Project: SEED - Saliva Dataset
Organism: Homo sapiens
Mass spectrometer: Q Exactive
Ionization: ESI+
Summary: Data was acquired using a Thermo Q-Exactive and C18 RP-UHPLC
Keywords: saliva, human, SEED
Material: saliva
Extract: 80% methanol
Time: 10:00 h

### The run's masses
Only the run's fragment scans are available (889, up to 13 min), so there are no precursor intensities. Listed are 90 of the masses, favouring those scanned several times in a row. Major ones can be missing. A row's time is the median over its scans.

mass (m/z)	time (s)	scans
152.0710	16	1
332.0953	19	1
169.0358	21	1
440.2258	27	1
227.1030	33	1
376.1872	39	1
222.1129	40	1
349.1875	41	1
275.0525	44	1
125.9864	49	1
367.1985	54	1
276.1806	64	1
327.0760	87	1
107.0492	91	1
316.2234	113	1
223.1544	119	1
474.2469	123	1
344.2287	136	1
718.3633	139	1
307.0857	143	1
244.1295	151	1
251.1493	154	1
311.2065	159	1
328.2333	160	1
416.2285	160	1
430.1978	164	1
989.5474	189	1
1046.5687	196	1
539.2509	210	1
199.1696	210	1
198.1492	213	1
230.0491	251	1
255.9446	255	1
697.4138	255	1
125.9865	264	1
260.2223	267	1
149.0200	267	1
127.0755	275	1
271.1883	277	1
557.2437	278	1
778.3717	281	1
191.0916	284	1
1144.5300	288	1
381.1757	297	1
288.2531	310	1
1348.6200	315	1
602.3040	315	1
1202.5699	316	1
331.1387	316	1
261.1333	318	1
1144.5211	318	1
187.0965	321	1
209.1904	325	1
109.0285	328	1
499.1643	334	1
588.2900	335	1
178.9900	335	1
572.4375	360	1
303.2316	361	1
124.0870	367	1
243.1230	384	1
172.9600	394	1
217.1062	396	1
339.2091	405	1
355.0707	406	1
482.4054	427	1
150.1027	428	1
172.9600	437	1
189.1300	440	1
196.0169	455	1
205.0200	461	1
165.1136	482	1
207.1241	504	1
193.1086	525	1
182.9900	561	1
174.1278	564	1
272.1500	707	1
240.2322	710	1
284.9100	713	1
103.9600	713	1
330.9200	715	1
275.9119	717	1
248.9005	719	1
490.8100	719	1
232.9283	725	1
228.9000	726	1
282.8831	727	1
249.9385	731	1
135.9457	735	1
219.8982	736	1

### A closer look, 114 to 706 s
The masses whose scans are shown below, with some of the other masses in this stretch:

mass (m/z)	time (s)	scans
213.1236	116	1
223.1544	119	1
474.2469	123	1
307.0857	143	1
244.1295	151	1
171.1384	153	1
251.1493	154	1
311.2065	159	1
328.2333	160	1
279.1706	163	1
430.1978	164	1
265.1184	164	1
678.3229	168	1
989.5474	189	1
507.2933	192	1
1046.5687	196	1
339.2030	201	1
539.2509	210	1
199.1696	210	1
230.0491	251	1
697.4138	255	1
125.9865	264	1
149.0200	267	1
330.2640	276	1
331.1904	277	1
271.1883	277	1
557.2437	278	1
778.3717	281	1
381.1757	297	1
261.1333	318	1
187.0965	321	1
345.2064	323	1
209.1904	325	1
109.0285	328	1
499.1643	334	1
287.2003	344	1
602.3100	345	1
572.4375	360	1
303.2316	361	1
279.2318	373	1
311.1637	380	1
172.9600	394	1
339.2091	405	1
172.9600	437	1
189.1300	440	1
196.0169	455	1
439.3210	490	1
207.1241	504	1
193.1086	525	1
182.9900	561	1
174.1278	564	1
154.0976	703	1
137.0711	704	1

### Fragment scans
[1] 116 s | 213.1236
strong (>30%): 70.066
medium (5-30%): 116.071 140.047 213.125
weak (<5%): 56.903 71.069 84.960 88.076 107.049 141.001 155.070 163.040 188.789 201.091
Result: Likely Pro-Pro, O=C(O)C1CCCN1C(=O)C1CCCN1 or a close isomer (C10H16N2O3, [M+H]+). Confidence 0.73. Likely class: Carboxylic acids and derivatives.
Annotated peaks: 70.066: C4H8N+ | 116.071: C5H10NO2+ | 213.125: precursor

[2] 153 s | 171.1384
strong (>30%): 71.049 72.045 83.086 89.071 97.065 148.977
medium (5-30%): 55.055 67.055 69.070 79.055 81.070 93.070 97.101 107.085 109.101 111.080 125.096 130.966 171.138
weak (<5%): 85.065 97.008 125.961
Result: Composition C10H19O2+; not identified further. Confidence 1.00.
Annotated peaks: 55.055: C4H7+ | 67.055: C5H7+ | 69.070: C5H9+ | 71.049: C4H7O+ | 79.055: C6H7+ | 81.070: C6H9+ | 83.086: C6H11+ | 85.065: C5H9O+ | 93.070: C7H9+ | 97.065: C6H9O+ | 97.101: C7H13+ | 107.085: C8H11+ | 109.101: C8H13+ | 111.080: C7H11O+ | 125.096: C8H13O+ | 171.138: precursor

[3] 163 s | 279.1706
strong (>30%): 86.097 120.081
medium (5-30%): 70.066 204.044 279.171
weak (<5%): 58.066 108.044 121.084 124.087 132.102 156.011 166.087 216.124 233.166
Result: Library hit: H-Phe-Leu-OH; C15H22N2O3; [M+H]+; CC(C)CC(NC(=O)C(N)Cc1ccccc1)C(=O)O. Ambiguous: Phenylalanylisoleucine (CCC(C)C(NC(=O)C(N)Cc1ccccc1)C(=O)O) fits too.
Annotated peaks: 70.066: C4H8N+ | 86.097: C5H12N+ | 120.081: C8H10N+ | 132.102: C6H14NO2+ | 233.166: C14H21N2O+ | 279.171: precursor

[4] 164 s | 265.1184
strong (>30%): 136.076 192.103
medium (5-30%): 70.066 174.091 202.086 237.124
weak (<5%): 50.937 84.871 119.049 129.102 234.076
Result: Composition C13H17N2O4+; not identified further. Confidence 1.00.
Annotated peaks: 70.066: C4H8N+ | 119.049: C8H7O+ | 129.102: C6H13N2O+ | 136.076: C8H10NO+ | 174.091: C11H12NO+ | 192.103: C11H14NO2+ | 202.086: C12H12NO2+ | 234.076: C12H12NO4+ | 237.124: C12H17N2O3+

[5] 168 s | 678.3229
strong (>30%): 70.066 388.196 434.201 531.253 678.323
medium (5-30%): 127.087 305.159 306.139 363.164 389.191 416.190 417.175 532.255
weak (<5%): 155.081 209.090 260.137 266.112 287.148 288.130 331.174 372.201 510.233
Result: Ion C32H45N7NaO8+, likely [M+Na]+ of C32H45N7O8; structure open. Confidence 0.97.
Annotated peaks: 70.066: C4H8N+ | 127.087: C6H11N2O+ | 306.139: C8H21N5NaO6+ | 417.175: C18H26N4NaO6+ | 531.253: C23H36N6NaO7+ | 678.323: precursor

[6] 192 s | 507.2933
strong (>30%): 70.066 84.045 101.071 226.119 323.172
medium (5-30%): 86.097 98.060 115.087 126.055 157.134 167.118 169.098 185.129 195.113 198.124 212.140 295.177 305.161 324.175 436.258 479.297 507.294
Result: Ion C24H39N6O6+, likely [M+H]+ of C24H38N6O6; structure open. Confidence 1.00. Likely class: Carboxylic acids and derivatives.
Annotated peaks: 70.066: C4H8N+ | 84.045: C4H6NO+ | 86.097: C5H12N+ | 98.060: C5H8NO+ | 101.071: C4H9N2O+ | 115.087: C5H11N2O+ | 126.055: C6H8NO2+ | 157.134: C8H17N2O+ | 167.118: C9H15N2O+ | 169.098: C8H13N2O2+ | 185.129: C9H17N2O2+ | 195.113: C10H15N2O2+ | 198.124: C9H16N3O2+ | 212.140: C10H18N3O2+ | 226.119: C10H16N3O3+ | 295.177: C14H23N4O3+ | 305.161: C15H21N4O3+ | 323.172: C15H23N4O4+ | 479.297: C23H39N6O5+ | 507.294: precursor

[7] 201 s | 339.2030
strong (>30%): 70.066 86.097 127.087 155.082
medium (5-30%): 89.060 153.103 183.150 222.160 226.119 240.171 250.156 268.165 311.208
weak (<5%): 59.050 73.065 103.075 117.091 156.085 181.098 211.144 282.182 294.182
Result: Ion C16H27N4O4+, likely [M+H]+ of C16H26N4O4; structure open. Confidence 0.91. Likely class: Carboxylic acids and derivatives.
Annotated peaks: 70.066: C4H8N+ | 86.097: C5H12N+ | 127.087: C6H11N2O+ | 153.103: C8H13N2O+ | 155.082: C7H11N2O2+ | 183.150: C10H19N2O+ | 222.160: C12H20N3O+ | 226.119: C10H16N3O3+ | 240.171: C12H22N3O2+ | 250.156: C13H20N3O2+ | 268.165: C13H22N3O3+ | 311.208: C15H27N4O3+

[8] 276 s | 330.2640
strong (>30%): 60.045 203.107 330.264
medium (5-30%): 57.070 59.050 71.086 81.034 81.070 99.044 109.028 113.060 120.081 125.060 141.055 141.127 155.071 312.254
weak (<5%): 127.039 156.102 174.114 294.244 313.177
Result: Ion C18H36NO4+, likely [M+H]+ of C18H35NO4; structure open. Confidence 0.82.
Annotated peaks: 57.070: C4H9+ | 59.050: C3H7O+ | 60.045: C2H6NO+ | 71.086: C5H11+ | 81.034: C5H5O+ | 81.070: C6H9+ | 99.044: C5H7O2+ | 109.028: C6H5O2+ | 113.060: C6H9O2+ | 120.081: C8H10N+ | 125.060: C7H9O2+ | 127.039: C6H7O3+ | 141.055: C7H9O3+ | 141.127: C9H17O+ | 155.071: C8H11O3+ | 156.102: C8H14NO2+ | 174.114: C8H16NO3+ | 294.244: C18H32NO2+ | 312.254: C18H34NO3+ | 330.264: precursor

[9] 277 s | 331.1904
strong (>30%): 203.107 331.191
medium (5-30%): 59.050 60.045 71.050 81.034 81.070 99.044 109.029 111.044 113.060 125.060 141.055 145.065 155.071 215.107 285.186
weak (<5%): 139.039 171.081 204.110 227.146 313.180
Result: Composition C20H27O4+; not identified further. Confidence 1.00.
Annotated peaks: 59.050: C3H7O+ | 71.050: C4H7O+ | 81.034: C5H5O+ | 81.070: C6H9+ | 99.044: C5H7O2+ | 109.029: C6H5O2+ | 111.044: C6H7O2+ | 113.060: C6H9O2+ | 125.060: C7H9O2+ | 139.039: C7H7O3+ | 141.055: C7H9O3+ | 145.065: C10H9O+ | 155.071: C8H11O3+ | 171.081: C12H11O+ | 203.107: C13H15O2+ | 215.107: C14H15O2+ | 285.186: C19H25O2+ | 313.180: C20H25O3+ | 331.191: precursor

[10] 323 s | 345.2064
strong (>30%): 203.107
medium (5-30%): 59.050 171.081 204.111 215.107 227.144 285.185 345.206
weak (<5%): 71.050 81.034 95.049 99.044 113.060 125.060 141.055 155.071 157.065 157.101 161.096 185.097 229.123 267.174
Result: Composition C21H29O4+; not identified further. Confidence 1.00.
Annotated peaks: 59.050: C3H7O+ | 99.044: C5H7O2+ | 171.081: C12H11O+ | 203.107: C13H15O2+ | 215.107: C14H15O2+ | 227.144: C16H19O+ | 285.185: C19H25O2+ | 345.206: precursor

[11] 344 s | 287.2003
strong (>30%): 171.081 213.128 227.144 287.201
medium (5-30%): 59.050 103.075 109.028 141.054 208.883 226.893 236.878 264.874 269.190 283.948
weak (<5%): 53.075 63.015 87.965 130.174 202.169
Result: Ion C19H27O2+, likely [M+H]+ of C19H26O2; structure open. Confidence 0.87. Likely class: Prenol lipids.
Annotated peaks: 59.050: C3H7O+ | 103.075: C5H11O2+ | 109.028: C6H5O2+ | 171.081: C12H11O+ | 213.128: C15H17O+ | 227.144: C16H19O+ | 269.190: C19H25O+ | 287.201: precursor
Chance of each structure for C19H26O2 [M+H]+: 19-Nor-4-hydroxyabieta-8,11,13-trien-7-one, CC(C)c1ccc2c(c1)C(=O)CC1C(C)(O)CCCC21C 40% | 1,12-dihydroxy-20-norabieta-5(10),8,11,13-tetraene, CC(C)c1cc2c(cc1O)C1=C(CC2)C(C)(C)CCC1O 10% | COc1cc2c(cc1C(C)C)C=C1C(C)(O)CCCC12C 6% | not listed 44%

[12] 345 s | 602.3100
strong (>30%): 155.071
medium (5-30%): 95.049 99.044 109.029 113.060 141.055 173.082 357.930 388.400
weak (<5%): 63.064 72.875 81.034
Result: Small ions: 155.071 C8H11O3+, 141.055 C7H9O3+, 113.060 C6H9O2+, 109.029 C6H5O2+, 99.044 C5H7O2+, 95.049 C6H7O+. Candidate ion formulas, none certain: C34H45NNaO7+, score 0.20.

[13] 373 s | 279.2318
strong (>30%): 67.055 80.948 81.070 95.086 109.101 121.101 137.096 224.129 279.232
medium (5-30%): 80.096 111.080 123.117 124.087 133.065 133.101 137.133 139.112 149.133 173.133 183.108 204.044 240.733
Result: Composition C18H31O2+; not identified further. Confidence 0.96.
Annotated peaks: 67.055: C5H7+ | 81.070: C6H9+ | 95.086: C7H11+ | 109.101: C8H13+ | 111.080: C7H11O+ | 121.101: C9H13+ | 123.117: C9H15+ | 133.065: C9H9O+ | 133.101: C10H13+ | 137.096: C9H13O+ | 137.133: C10H17+ | 139.112: C9H15O+ | 149.133: C11H17+ | 279.232: precursor

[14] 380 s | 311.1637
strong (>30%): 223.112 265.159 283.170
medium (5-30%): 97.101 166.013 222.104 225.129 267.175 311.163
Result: Composition C20H23O3+; not identified further. Confidence 0.97.
Annotated peaks: 97.101: C7H13+ | 222.104: C16H14O+• | 223.112: C16H15O+ | 265.159: C19H21O+ | 267.175: C19H23O+ | 283.170: C19H23O2+ | 311.163: precursor

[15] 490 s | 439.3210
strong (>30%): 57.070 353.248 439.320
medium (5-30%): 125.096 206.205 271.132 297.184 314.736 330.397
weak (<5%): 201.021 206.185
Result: Ion C29H43O3+, likely [M+H]+ of C29H42O3; structure open. Confidence 0.76.
Annotated peaks: 57.070: C4H9+ | 125.096: C8H13O+ | 353.248: C24H33O2+ | 439.320: precursor

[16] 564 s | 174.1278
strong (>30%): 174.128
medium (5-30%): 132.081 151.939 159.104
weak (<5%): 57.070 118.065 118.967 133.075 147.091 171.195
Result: Composition C12H16N+; not identified further. Confidence 0.91.
Annotated peaks: 57.070: C4H9+ | 118.065: C8H8N+ | 132.081: C9H10N+ | 159.104: C11H13N+• | 174.128: precursor

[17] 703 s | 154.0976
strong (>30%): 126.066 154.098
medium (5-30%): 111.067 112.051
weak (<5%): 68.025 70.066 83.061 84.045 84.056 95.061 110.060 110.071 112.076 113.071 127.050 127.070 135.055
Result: Composition C7H12N3O+; not identified further. Confidence 1.00.
Annotated peaks: 70.066: C4H8N+ | 112.051: C4H6N3O+ | 113.071: C5H9N2O+ | 126.066: C5H8N3O+ | 154.098: precursor

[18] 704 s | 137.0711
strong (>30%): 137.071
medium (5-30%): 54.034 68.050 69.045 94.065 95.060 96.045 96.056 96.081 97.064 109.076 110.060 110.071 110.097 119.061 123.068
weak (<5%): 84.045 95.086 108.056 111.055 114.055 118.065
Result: Composition C7H9N2O+; not identified further. Confidence 0.99.
Annotated peaks: 54.034: C3H4N+ | 68.050: C4H6N+ | 69.045: C3H5N2+ | 84.045: C4H6NO+ | 94.065: C6H8N+ | 95.060: C5H7N2+ | 96.045: C5H6NO+ | 97.064: C6H9O+ | 109.076: C6H9N2+ | 110.060: C6H8NO+ | 111.055: C5H7N2O+ | 119.061: C7H7N2+ | 137.071: precursor

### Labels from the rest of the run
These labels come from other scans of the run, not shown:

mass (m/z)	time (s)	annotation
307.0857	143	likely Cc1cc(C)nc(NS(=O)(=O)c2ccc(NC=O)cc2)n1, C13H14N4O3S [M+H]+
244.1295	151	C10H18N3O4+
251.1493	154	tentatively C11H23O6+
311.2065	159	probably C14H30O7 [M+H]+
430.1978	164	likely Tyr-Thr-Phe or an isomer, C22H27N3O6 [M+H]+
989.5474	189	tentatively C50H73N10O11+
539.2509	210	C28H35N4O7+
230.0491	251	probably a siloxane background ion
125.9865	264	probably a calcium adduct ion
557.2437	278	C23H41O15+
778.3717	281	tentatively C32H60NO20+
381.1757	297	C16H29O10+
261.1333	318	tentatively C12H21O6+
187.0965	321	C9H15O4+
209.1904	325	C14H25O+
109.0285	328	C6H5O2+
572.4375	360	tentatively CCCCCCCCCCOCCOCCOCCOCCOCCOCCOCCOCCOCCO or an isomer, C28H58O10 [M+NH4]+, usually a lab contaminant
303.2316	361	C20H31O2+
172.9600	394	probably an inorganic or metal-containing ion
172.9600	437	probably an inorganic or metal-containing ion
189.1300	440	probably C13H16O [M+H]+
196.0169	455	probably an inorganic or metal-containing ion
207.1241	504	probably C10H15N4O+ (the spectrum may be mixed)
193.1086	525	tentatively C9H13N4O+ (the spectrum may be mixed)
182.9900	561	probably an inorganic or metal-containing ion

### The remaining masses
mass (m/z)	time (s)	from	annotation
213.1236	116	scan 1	likely Pro-Pro or an isomer, C10H16N2O3 [M+H]+
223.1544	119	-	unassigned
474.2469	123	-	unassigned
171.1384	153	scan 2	C10H19O2+
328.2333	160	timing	probably [M+NH4]+ of the molecule that gives 311.2065 (C14H30O7)
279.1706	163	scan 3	putatively H-Phe-Leu-OH or an isomer, C15H22N2O3 [M+H]+
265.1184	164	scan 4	C13H17N2O4+
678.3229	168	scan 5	probably C32H45N7O8 [M+Na]+
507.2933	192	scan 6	probably C24H38N6O6 [M+H]+
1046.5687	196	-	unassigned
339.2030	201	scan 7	probably C16H26N4O4 [M+H]+
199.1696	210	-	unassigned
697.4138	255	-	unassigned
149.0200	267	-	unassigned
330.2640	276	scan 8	probably C18H35NO4 [M+H]+
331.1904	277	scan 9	C20H27O4+
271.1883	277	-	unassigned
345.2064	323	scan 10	C21H29O4+
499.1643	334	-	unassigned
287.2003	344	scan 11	probably C19H26O2 [M+H]+
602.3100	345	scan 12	unassigned
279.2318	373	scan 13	C18H31O2+
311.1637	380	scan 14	C20H23O3+
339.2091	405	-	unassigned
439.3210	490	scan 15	probably C29H42O3 [M+H]+
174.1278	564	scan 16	C12H16N+
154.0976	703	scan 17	C7H12N3O+
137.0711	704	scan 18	C7H9N2O+

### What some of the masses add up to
- At 159 s, 2 masses probably come from one molecule, C14H30O7: 311.2065 [M+H]+ and 328.2333 [M+NH4]+.